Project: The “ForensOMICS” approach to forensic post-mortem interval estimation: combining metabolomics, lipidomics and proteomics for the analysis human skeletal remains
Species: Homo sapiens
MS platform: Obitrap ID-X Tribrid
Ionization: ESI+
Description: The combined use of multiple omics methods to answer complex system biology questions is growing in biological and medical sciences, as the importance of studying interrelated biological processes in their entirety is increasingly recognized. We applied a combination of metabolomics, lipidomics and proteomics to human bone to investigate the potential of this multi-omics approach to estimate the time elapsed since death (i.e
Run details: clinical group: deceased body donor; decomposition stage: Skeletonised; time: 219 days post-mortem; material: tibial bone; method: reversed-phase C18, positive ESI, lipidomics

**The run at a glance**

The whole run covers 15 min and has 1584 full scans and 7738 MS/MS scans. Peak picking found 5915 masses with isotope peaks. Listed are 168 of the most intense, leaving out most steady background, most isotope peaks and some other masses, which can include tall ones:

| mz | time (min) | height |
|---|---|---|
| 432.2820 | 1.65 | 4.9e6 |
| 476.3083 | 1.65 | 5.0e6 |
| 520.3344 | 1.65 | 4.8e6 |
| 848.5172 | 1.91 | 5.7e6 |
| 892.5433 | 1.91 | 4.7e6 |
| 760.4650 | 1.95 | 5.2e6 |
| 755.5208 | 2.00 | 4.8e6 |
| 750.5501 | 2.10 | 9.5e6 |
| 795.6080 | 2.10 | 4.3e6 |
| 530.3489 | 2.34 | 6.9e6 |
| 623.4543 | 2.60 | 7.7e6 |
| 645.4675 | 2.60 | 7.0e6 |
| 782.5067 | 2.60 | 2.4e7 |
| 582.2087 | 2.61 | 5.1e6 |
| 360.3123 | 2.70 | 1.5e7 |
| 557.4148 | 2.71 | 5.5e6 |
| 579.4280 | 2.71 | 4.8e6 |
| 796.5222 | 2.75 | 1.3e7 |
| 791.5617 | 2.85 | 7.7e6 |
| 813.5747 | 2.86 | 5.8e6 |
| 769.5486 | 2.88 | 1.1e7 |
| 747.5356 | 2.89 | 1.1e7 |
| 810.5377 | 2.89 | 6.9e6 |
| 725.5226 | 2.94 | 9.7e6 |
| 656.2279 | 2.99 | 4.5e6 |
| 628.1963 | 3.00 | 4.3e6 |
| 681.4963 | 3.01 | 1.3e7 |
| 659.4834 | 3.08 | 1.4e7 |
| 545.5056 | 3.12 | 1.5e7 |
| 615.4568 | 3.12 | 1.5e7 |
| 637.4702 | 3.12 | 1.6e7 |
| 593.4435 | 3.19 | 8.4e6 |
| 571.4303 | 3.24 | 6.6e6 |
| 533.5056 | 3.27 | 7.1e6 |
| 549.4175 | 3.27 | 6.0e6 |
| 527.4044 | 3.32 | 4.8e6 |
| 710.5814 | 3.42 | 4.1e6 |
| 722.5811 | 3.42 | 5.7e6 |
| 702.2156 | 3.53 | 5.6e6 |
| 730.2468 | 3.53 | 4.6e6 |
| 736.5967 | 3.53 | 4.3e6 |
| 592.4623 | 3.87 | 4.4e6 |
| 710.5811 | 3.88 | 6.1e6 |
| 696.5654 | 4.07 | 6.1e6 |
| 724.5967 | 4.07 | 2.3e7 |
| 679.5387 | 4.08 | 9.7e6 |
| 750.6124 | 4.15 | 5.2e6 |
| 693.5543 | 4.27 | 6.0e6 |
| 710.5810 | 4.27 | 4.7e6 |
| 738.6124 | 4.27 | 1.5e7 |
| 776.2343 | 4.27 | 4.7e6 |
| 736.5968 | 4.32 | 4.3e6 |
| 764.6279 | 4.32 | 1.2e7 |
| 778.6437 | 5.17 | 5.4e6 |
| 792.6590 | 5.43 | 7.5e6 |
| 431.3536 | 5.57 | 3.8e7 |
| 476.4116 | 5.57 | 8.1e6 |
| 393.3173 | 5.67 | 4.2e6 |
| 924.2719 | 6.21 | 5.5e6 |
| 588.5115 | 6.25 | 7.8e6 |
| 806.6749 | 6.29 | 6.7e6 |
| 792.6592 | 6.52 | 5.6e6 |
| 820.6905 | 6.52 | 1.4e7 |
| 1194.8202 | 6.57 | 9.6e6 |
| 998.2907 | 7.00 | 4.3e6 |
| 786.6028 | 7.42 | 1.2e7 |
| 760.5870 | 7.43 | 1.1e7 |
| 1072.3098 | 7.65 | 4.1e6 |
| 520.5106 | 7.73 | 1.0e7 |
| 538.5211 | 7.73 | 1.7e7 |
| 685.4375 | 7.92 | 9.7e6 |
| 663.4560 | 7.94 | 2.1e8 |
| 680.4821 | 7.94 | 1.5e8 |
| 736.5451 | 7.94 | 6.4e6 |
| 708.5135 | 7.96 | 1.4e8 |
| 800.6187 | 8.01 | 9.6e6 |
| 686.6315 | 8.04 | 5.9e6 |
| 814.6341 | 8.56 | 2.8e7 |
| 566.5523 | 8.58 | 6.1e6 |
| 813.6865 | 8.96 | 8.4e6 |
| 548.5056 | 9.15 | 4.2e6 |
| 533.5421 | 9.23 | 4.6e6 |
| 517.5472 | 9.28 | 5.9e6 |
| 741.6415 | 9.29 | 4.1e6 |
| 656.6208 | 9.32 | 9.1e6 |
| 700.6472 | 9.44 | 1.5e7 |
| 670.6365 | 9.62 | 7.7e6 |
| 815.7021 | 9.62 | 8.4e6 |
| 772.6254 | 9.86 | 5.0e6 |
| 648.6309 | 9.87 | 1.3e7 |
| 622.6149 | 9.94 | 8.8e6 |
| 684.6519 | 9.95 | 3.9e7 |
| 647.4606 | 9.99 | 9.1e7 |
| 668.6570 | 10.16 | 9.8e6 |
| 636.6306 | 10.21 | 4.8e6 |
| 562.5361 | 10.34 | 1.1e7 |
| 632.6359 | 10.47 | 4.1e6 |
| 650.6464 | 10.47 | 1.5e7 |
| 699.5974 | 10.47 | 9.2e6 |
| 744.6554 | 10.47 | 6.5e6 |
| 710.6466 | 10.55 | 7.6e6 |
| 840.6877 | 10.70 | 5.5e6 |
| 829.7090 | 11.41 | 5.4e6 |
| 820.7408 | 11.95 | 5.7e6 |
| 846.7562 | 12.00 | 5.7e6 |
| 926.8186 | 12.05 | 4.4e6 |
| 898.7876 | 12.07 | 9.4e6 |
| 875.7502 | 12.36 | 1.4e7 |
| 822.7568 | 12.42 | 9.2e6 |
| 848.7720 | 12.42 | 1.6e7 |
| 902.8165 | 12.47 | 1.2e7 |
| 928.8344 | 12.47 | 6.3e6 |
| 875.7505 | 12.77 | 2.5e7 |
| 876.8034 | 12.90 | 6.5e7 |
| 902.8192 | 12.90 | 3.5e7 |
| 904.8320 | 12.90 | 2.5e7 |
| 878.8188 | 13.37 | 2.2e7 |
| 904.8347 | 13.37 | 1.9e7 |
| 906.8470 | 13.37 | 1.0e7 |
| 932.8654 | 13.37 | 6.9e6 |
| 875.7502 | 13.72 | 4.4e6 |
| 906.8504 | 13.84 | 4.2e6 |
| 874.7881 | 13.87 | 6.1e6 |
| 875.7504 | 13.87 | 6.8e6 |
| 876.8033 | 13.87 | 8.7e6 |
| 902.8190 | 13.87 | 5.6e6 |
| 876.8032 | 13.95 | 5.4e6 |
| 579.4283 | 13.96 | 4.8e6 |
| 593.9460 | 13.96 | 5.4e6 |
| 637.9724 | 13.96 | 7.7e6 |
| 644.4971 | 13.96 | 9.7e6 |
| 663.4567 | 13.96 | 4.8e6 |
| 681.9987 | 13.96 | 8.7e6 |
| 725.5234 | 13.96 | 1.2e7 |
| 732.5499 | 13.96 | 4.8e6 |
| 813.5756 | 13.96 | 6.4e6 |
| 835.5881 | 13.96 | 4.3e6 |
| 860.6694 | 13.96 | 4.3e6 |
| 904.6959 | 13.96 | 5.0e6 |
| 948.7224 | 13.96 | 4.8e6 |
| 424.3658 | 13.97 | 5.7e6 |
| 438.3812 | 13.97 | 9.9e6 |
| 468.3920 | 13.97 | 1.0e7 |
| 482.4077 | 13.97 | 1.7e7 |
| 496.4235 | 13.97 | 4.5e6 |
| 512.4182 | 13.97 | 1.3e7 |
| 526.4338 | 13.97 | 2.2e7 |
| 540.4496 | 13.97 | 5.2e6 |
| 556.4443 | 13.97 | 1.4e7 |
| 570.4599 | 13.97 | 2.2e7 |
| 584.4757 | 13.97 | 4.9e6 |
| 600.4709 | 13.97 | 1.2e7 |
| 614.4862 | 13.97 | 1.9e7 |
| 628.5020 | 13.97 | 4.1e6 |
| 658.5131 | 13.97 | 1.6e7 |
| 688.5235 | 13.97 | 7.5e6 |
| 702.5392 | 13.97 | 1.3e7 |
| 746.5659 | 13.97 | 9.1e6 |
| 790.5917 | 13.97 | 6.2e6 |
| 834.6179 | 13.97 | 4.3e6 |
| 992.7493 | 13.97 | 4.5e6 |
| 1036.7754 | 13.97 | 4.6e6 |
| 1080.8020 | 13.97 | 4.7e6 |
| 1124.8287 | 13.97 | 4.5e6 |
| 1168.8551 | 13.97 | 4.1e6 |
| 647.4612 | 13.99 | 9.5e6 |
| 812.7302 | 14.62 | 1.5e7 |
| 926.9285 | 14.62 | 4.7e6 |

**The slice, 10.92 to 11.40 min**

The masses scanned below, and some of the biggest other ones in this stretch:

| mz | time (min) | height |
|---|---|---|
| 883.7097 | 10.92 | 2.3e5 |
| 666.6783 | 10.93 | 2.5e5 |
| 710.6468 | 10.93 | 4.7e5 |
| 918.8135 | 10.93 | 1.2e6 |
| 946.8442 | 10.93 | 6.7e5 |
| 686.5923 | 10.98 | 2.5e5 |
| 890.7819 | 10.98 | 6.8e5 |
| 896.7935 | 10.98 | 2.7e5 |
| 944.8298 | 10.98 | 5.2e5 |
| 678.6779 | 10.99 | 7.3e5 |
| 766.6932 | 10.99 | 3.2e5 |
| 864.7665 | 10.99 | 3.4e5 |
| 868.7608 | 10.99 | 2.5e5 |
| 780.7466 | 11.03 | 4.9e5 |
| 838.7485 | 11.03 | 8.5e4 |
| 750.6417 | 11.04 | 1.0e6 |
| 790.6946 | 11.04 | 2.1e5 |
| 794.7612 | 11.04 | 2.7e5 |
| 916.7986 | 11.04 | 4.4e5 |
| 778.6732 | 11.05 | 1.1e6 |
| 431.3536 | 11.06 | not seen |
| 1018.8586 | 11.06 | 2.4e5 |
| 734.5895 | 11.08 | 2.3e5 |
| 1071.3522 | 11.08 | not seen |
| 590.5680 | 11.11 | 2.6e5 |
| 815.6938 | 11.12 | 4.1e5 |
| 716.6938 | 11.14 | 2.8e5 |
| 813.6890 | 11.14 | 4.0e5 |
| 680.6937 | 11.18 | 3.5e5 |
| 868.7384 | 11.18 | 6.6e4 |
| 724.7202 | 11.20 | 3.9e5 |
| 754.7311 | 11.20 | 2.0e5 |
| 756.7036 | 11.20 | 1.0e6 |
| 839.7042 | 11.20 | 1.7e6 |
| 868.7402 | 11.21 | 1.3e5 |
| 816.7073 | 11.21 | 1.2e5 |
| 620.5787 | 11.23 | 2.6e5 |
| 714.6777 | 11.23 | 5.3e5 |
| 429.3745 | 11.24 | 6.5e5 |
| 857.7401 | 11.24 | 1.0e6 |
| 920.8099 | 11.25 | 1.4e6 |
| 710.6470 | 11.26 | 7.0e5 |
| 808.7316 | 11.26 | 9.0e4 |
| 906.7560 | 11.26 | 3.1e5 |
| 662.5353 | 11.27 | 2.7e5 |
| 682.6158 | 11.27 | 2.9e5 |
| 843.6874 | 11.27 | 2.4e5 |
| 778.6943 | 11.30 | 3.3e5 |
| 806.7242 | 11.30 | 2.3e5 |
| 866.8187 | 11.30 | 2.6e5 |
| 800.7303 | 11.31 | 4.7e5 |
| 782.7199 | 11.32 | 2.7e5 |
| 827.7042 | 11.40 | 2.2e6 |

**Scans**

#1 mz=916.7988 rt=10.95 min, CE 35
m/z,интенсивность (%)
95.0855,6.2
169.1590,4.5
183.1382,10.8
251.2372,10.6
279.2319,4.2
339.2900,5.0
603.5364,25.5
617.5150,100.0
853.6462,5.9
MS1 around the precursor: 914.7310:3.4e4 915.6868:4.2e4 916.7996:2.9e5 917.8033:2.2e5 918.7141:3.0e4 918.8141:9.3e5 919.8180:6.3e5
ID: Best ion formula, uncertain: C57H106NO7+.
Assigned peaks: 95.0855: C7H11+ | 169.1590: C11H21O+ | 183.1382: C11H19O2+ | 251.2372: C17H31O+ | 279.2319: C18H31O2+ | 339.2900: C21H39O3+ | 603.5364: C39H71O4+ | 617.5150: C39H69O5+

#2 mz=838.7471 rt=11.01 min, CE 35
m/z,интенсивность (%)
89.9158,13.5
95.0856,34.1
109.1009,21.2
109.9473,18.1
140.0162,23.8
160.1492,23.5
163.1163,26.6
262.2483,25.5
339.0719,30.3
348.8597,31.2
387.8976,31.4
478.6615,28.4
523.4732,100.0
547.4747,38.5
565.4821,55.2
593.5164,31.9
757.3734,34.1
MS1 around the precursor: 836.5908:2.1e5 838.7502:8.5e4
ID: By mass alone: 109.1009 C8H13+, 95.0856 C7H11+.

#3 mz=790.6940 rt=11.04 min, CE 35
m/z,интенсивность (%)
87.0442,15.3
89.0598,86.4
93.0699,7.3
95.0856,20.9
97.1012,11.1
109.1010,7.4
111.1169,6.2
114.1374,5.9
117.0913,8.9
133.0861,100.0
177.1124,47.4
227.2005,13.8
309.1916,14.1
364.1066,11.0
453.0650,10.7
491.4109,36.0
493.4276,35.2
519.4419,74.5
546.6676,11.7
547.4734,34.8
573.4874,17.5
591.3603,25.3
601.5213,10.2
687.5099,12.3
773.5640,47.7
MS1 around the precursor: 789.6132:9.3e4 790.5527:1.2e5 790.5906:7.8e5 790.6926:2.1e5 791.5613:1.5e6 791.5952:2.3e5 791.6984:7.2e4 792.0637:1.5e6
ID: Best ion formula, uncertain: C49H92NO6+.
Assigned peaks: 87.0442: C4H7O2+ | 93.0699: C7H9+ | 95.0856: C7H11+ | 97.1012: C7H13+ | 109.1010: C8H13+ | 111.1169: C8H15+ | 117.0913: C6H13O2+ | 227.2005: C14H27O2+ | 491.4109: C31H55O4+ | 519.4419: C33H59O4+ | 547.4734: C35H63O4+ | 573.4874: C37H65O4+ | 601.5213: C39H69O4+

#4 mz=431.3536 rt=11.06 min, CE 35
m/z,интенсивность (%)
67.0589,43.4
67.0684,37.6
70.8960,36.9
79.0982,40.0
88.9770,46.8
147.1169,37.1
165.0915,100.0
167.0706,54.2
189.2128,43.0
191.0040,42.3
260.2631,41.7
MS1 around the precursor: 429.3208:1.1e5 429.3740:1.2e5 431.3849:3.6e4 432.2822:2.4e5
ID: Best ion formula, uncertain: C28H47O3+. Some main peaks are unassigned, so the spectrum may be mixed.

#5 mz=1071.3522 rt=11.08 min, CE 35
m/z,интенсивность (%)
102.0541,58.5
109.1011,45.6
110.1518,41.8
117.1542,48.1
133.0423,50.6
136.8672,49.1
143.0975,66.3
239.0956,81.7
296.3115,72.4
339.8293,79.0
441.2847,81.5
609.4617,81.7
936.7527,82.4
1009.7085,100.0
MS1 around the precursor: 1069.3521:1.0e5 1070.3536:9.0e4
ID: Reads as siloxane background ion. This scan alone may not settle the call. (p = 0.93)

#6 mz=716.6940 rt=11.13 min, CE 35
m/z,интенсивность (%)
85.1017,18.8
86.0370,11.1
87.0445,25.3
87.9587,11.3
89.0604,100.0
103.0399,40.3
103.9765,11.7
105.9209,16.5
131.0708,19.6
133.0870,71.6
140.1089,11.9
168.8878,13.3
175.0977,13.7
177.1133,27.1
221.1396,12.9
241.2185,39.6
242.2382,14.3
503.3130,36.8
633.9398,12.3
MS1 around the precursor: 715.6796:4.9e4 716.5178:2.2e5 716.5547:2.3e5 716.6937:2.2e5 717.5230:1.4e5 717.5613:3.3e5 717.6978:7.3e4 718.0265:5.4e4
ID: By mass alone: 131.0708 C6H11O3+, 89.0604 C4H9O2+, 87.0445 C4H7O2+, 85.1017 C6H13+. Commonly read as 89.0604 (polyethylene glycol unit), though other structures fit. The spectrum may be mixed.

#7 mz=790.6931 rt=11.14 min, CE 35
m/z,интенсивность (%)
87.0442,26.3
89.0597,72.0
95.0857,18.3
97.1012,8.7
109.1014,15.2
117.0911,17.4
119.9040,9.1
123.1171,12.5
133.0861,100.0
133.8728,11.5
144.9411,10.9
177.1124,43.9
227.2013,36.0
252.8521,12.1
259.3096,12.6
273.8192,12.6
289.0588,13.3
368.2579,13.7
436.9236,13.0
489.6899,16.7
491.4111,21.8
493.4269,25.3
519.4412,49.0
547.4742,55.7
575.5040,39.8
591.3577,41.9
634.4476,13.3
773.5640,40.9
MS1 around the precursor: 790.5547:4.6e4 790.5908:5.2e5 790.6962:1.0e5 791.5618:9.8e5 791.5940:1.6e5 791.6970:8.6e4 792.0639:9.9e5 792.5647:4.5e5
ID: Best ion formula, uncertain: C49H92NO6+.
Assigned peaks: 87.0442: C4H7O2+ | 95.0857: C7H11+ | 97.1012: C7H13+ | 109.1014: C8H13+ | 117.0911: C6H13O2+ | 123.1171: C9H15+ | 227.2013: C14H27O2+ | 368.2579: C24H34NO2+ | 491.4111: C31H55O4+ | 493.4269: C31H57O4+ | 519.4412: C33H59O4+ | 547.4742: C35H63O4+ | 575.5040: C37H67O4+

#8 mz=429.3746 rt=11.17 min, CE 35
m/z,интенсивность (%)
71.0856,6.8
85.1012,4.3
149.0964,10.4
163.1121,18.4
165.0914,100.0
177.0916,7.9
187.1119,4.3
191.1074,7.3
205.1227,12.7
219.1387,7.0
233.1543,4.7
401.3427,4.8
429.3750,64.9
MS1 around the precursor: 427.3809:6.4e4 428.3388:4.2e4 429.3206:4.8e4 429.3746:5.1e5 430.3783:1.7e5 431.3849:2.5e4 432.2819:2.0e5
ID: The ion is C29H49O2+. (p = 0.99).
Assigned peaks: 71.0856: C5H11+ | 85.1012: C6H13+ | 149.0964: C10H13O+ | 163.1121: C11H15O+ | 165.0914: C10H13O2+ | 177.0916: C11H13O2+ | 187.1119: C13H15O+ | 191.1074: C12H15O2+ | 205.1227: C13H17O2+ | 219.1387: C14H19O2+ | 233.1543: C15H21O2+ | 401.3427: C27H45O2+ (C2H4 lost) | 429.3750: C29H49O2+ (precursor)
Structure candidates, most likely first: Cc1c(C)c2c(c(C)c1O)C=CC(C)(CCCC(C)CCCC(C)CCCC(C)C)O2 as [M+H]+, p=0.12 | Tocopherylquinone, CC1=C(C)C(=O)C(CCC(C)(O)CCCC(C)CCCC(C)CCCC(C)C)=C(C)C1=O as [M+H-H2O]+, p=0.09 | Cc1c(C)c2c(c(C)c1O)CCC(C)(CCCC(C)CCCC(C)CCCC(C)(C)O)O2 as [M+H-H2O]+, p=0.04 | 13-hydroxy-alpha-tocopherol, Cc1c(C)c2c(c(C)c1O)CCC(C)(CCCC(C)CCCC(C)CCCC(C)CO)O2 as [M+H-H2O]+, p=0.03 | something else, p=0.72

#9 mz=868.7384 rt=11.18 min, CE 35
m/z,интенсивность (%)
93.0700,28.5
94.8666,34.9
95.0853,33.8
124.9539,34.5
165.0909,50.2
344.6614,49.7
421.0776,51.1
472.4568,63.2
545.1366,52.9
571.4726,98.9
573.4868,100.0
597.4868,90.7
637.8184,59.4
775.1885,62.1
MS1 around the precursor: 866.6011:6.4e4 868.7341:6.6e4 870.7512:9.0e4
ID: triacylglycerol; TG 52:6; C55H94O6; [M+NH4]+.
Assigned peaks: 93.0700: C7H9+ | 95.0853: C7H11+ | 165.0909: C10H13O2+ | 571.4726: C37H63O4+ | 573.4868: C37H65O4+ | 597.4868: C39H65O4+

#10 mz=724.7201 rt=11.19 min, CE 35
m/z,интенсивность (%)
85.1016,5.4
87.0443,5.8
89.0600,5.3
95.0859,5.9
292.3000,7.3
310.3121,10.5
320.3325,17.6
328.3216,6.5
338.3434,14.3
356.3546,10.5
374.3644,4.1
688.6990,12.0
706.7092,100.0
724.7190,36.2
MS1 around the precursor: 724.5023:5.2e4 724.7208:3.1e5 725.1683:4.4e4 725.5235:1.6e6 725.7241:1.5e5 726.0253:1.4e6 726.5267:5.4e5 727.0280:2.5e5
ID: Likely formula C46H93NO4 ([M+H]+, ion C46H94NO4+). (p = 0.95).
Assigned peaks: 85.1016: C6H13+ | 87.0443: C4H7O2+ | 95.0859: C7H11+ | 292.3000: C20H38N+ | 320.3325: C22H42N+ | 328.3216: C20H42NO2+ | 374.3644: C22H48NO3+ | 688.6990: C46H90NO2+ (2 H2O lost) | 706.7092: C46H92NO3+ (H2O lost) | 724.7190: C46H94NO4+ (precursor)

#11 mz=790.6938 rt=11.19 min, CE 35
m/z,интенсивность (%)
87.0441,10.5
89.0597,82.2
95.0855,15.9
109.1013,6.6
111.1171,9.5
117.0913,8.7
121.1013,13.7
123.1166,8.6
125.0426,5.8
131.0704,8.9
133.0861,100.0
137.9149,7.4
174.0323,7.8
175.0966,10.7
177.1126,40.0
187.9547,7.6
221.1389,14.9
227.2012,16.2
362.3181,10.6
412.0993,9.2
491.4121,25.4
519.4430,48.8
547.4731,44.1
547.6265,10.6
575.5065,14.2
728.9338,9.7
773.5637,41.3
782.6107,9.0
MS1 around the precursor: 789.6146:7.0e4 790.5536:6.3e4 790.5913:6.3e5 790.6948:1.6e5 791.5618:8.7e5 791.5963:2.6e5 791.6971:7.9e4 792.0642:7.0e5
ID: Best ion formula, uncertain: C49H92NO6+.
Assigned peaks: 87.0441: C4H7O2+ | 95.0855: C7H11+ | 109.1013: C8H13+ | 111.1171: C8H15+ | 117.0913: C6H13O2+ | 121.1013: C9H13+ | 123.1166: C9H15+ | 131.0704: C6H11O3+ | 175.0966: C8H15O4+ | 227.2012: C14H27O2+ | 362.3181: C24H42O2+• | 519.4430: C33H59O4+ | 547.4731: C35H63O4+

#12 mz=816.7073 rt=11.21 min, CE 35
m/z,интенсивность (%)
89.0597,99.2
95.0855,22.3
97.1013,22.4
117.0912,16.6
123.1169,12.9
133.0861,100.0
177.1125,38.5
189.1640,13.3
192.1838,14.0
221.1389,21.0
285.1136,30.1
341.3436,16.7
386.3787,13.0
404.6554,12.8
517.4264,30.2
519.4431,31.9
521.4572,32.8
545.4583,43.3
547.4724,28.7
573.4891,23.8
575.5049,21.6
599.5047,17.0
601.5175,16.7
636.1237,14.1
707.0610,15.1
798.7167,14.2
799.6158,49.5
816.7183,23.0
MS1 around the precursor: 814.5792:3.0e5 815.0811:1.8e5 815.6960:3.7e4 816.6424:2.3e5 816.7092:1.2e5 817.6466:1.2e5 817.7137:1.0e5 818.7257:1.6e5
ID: Best ion formula, uncertain: C51H94NO6+. The spectrum may be mixed.
Assigned peaks: 95.0855: C7H11+ | 97.1013: C7H13+ | 117.0912: C6H13O2+ | 123.1169: C9H15+ | 189.1640: C14H21+ | 386.3787: C27H48N+ | 517.4264: C33H57O4+ | 519.4431: C33H59O4+ | 521.4572: C33H61O4+ | 545.4583: C35H61O4+ | 547.4724: C35H63O4+ | 573.4891: C37H65O4+ | 575.5049: C37H67O4+ | 599.5047: C39H67O4+ | 601.5175: C39H69O4+

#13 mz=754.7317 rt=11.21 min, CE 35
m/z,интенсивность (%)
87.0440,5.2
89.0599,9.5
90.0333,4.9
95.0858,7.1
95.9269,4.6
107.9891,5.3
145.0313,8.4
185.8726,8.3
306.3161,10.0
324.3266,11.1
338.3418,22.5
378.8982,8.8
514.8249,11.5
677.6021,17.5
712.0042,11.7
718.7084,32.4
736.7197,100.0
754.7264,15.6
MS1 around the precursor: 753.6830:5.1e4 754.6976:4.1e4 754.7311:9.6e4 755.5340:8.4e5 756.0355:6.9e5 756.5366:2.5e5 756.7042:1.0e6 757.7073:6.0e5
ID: Losses from the precursor: H2O to 736.7197, 2 H2O to 718.7084. By mass alone: 95.0858 C7H11+, 89.0599 C4H9O2+, 87.0440 C4H7O2+.

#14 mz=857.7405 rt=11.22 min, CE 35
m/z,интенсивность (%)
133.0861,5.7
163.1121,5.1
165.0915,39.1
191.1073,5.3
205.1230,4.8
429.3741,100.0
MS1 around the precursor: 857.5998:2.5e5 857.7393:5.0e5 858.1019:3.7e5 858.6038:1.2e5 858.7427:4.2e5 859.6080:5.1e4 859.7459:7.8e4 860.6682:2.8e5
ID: The ion is C58H97O4+. (p = 0.93). Likely class: Prenol lipids. Another ion of the same compound would help confirm this.
Assigned peaks: 163.1121: C11H15O+ | 165.0915: C10H13O2+ | 191.1073: C12H15O2+ | 205.1230: C13H17O2+ | 429.3741: C29H49O2+

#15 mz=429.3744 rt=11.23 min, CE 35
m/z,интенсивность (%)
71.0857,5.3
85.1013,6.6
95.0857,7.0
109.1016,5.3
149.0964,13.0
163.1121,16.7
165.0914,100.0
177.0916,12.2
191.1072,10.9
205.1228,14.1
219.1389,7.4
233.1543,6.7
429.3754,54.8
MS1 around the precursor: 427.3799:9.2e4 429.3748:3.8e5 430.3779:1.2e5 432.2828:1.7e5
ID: The ion is C29H49O2+. (p = 0.98).
Assigned peaks: 71.0857: C5H11+ | 85.1013: C6H13+ | 95.0857: C7H11+ | 109.1016: C8H13+ | 149.0964: C10H13O+ | 163.1121: C11H15O+ | 165.0914: C10H13O2+ | 177.0916: C11H13O2+ | 191.1072: C12H15O2+ | 205.1228: C13H17O2+ | 219.1389: C14H19O2+ | 233.1543: C15H21O2+ | 429.3754: C29H49O2+ (precursor)

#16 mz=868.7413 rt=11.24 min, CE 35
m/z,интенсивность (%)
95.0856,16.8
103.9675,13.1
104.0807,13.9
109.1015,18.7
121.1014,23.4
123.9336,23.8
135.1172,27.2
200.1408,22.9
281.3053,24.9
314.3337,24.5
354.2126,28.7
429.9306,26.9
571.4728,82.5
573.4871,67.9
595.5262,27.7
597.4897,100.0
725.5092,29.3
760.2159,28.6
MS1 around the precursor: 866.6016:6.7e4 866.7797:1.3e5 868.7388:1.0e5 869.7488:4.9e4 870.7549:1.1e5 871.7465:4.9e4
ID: Level 3: TG 52:6 | C55H94O6 | [M+NH4]+.
Assigned peaks: 95.0856: C7H11+ | 109.1015: C8H13+ | 121.1014: C9H13+ | 135.1172: C10H15+ | 571.4728: C37H63O4+ | 573.4871: C37H65O4+ | 597.4897: C39H65O4+

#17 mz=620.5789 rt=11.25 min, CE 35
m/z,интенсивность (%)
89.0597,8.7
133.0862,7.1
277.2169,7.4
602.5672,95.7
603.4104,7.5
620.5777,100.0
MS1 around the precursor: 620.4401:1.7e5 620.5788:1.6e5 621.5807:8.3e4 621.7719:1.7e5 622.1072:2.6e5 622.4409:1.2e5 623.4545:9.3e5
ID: Losses from the precursor: H2O to 602.5672. Formula candidates: C43H74NO+ 0.74. The first would be C43H73NO as [M+H]+. The spectrum may be mixed.

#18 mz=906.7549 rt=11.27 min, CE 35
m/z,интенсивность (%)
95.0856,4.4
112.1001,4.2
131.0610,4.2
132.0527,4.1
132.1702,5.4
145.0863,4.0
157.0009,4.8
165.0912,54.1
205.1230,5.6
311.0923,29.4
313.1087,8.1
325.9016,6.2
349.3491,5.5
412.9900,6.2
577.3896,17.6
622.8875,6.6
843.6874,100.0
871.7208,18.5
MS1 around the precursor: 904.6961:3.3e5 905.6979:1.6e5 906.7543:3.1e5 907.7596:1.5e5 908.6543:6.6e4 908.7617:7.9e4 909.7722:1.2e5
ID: Best ion formula, uncertain: C58H100NO6+. Another ion of the same compound would help confirm this. (p = 0.66).
Assigned peaks: 95.0856: C7H11+ | 145.0863: C7H13O3+ | 165.0912: C10H13O2+ | 205.1230: C13H17O2+ | 311.0923: C18H15O5+ | 843.6874: C56H91O5+ | 871.7208: C58H95O5+ (H2O + NH3 lost)

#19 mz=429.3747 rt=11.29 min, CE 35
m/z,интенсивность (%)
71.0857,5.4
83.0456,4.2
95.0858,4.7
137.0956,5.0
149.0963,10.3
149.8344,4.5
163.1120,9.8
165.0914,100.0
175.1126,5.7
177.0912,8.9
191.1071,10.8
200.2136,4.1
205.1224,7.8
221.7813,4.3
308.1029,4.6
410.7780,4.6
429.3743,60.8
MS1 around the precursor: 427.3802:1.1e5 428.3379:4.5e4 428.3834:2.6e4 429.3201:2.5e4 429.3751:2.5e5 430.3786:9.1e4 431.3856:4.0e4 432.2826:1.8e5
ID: The ion is C29H49O2+. (p = 0.98). Likely class: Prenol lipids.
Assigned peaks: 71.0857: C5H11+ | 95.0858: C7H11+ | 137.0956: C9H13O+ | 149.0963: C10H13O+ | 163.1120: C11H15O+ | 165.0914: C10H13O2+ | 175.1126: C12H15O+ | 177.0912: C11H13O2+ | 191.1071: C12H15O2+ | 205.1224: C13H17O2+ | 429.3743: C29H49O2+ (precursor)
Structure candidates for C29H48O2 [M+H]+, most likely first: Cc1c(C)c2c(c(C)c1O)CCC(C)(C=CCC(C)CCCC(C)CCCC(C)C)O2, p=0.26 | something else, p=0.74

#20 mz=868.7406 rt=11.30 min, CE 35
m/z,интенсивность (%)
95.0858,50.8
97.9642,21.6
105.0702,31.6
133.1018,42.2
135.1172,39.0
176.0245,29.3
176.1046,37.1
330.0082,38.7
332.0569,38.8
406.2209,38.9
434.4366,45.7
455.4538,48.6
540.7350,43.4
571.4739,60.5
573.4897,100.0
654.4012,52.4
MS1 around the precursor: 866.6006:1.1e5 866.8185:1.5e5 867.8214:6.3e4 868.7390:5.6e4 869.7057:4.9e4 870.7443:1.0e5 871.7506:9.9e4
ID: The ion is C55H98NO6+. (p = 1.00).
Assigned peaks: 95.0858: C7H11+ | 105.0702: C8H9+ | 135.1172: C10H15+ | 434.4366: C29H56NO+ | 571.4739: C37H63O4+ | 573.4897: C37H65O4+

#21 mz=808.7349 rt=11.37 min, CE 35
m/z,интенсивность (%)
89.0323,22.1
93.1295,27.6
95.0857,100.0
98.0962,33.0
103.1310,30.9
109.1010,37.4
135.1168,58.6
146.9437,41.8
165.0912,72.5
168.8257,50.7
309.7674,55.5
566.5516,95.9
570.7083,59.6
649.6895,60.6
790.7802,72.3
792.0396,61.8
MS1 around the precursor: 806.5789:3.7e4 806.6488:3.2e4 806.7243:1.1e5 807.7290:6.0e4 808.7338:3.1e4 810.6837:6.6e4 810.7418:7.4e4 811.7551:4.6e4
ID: By mass alone: 135.1168 C10H15+, 109.1010 C8H13+, 98.0962 C6H12N+, 95.0857 C7H11+.

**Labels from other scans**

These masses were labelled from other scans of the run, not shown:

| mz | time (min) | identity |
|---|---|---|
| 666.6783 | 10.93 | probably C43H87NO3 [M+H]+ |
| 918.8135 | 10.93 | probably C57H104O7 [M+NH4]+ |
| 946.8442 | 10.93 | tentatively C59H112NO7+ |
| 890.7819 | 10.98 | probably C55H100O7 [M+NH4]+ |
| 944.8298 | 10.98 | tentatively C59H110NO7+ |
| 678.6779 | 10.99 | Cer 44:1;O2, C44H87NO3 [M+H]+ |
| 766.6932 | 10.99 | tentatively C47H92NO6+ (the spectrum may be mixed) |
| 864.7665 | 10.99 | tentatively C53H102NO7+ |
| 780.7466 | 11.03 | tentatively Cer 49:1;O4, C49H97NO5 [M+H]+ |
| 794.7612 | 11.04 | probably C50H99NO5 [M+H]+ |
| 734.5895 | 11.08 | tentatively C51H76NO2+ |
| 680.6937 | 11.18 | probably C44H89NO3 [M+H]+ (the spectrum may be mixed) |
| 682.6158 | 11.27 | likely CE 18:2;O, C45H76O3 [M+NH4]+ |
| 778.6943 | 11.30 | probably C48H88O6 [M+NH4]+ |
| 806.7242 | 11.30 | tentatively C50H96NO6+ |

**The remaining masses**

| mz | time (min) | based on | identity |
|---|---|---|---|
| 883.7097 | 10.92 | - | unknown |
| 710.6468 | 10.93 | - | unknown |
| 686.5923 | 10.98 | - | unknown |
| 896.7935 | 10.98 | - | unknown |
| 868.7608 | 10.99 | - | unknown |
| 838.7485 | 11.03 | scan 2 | unknown |
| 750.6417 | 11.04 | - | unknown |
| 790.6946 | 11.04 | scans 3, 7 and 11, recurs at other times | tentatively C49H92NO6+ (perhaps background, or a peak's tail) |
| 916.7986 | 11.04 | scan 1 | tentatively C57H106NO7+ |
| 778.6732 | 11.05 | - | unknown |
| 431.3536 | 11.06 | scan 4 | tentatively C28H47O3+ (the spectrum may be mixed) (not in the survey scan, so doubtful) |
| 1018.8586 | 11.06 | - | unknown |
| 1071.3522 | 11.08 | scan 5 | probably a siloxane background ion (not in the survey scan, so doubtful) |
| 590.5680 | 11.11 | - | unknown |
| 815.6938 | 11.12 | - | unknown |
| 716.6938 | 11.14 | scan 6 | unknown |
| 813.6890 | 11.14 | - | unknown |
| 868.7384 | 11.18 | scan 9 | TG 52:6, C55H94O6 [M+NH4]+ |
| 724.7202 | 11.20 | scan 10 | probably C46H93NO4 [M+H]+ |
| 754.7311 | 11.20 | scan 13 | unknown |
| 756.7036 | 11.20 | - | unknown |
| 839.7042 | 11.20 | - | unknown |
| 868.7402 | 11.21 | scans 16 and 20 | TG 52:6, C55H94O6 [M+NH4]+ |
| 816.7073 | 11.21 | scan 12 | tentatively C51H94NO6+ (the spectrum may be mixed) |
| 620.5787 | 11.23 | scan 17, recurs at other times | unknown (perhaps background, or a peak's tail) |
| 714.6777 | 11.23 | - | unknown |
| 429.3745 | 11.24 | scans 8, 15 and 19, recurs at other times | C29H49O2+ (perhaps background, or a peak's tail) |
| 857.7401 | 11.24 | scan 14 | probably C58H97O4+ |
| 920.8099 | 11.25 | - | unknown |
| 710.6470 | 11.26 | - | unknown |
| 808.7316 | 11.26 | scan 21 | unknown |
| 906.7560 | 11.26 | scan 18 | tentatively C58H100NO6+ |
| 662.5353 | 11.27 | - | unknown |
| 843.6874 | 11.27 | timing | probably an in-source fragment of the molecule that gives 906.7560 (tentatively C58H100NO6+) |
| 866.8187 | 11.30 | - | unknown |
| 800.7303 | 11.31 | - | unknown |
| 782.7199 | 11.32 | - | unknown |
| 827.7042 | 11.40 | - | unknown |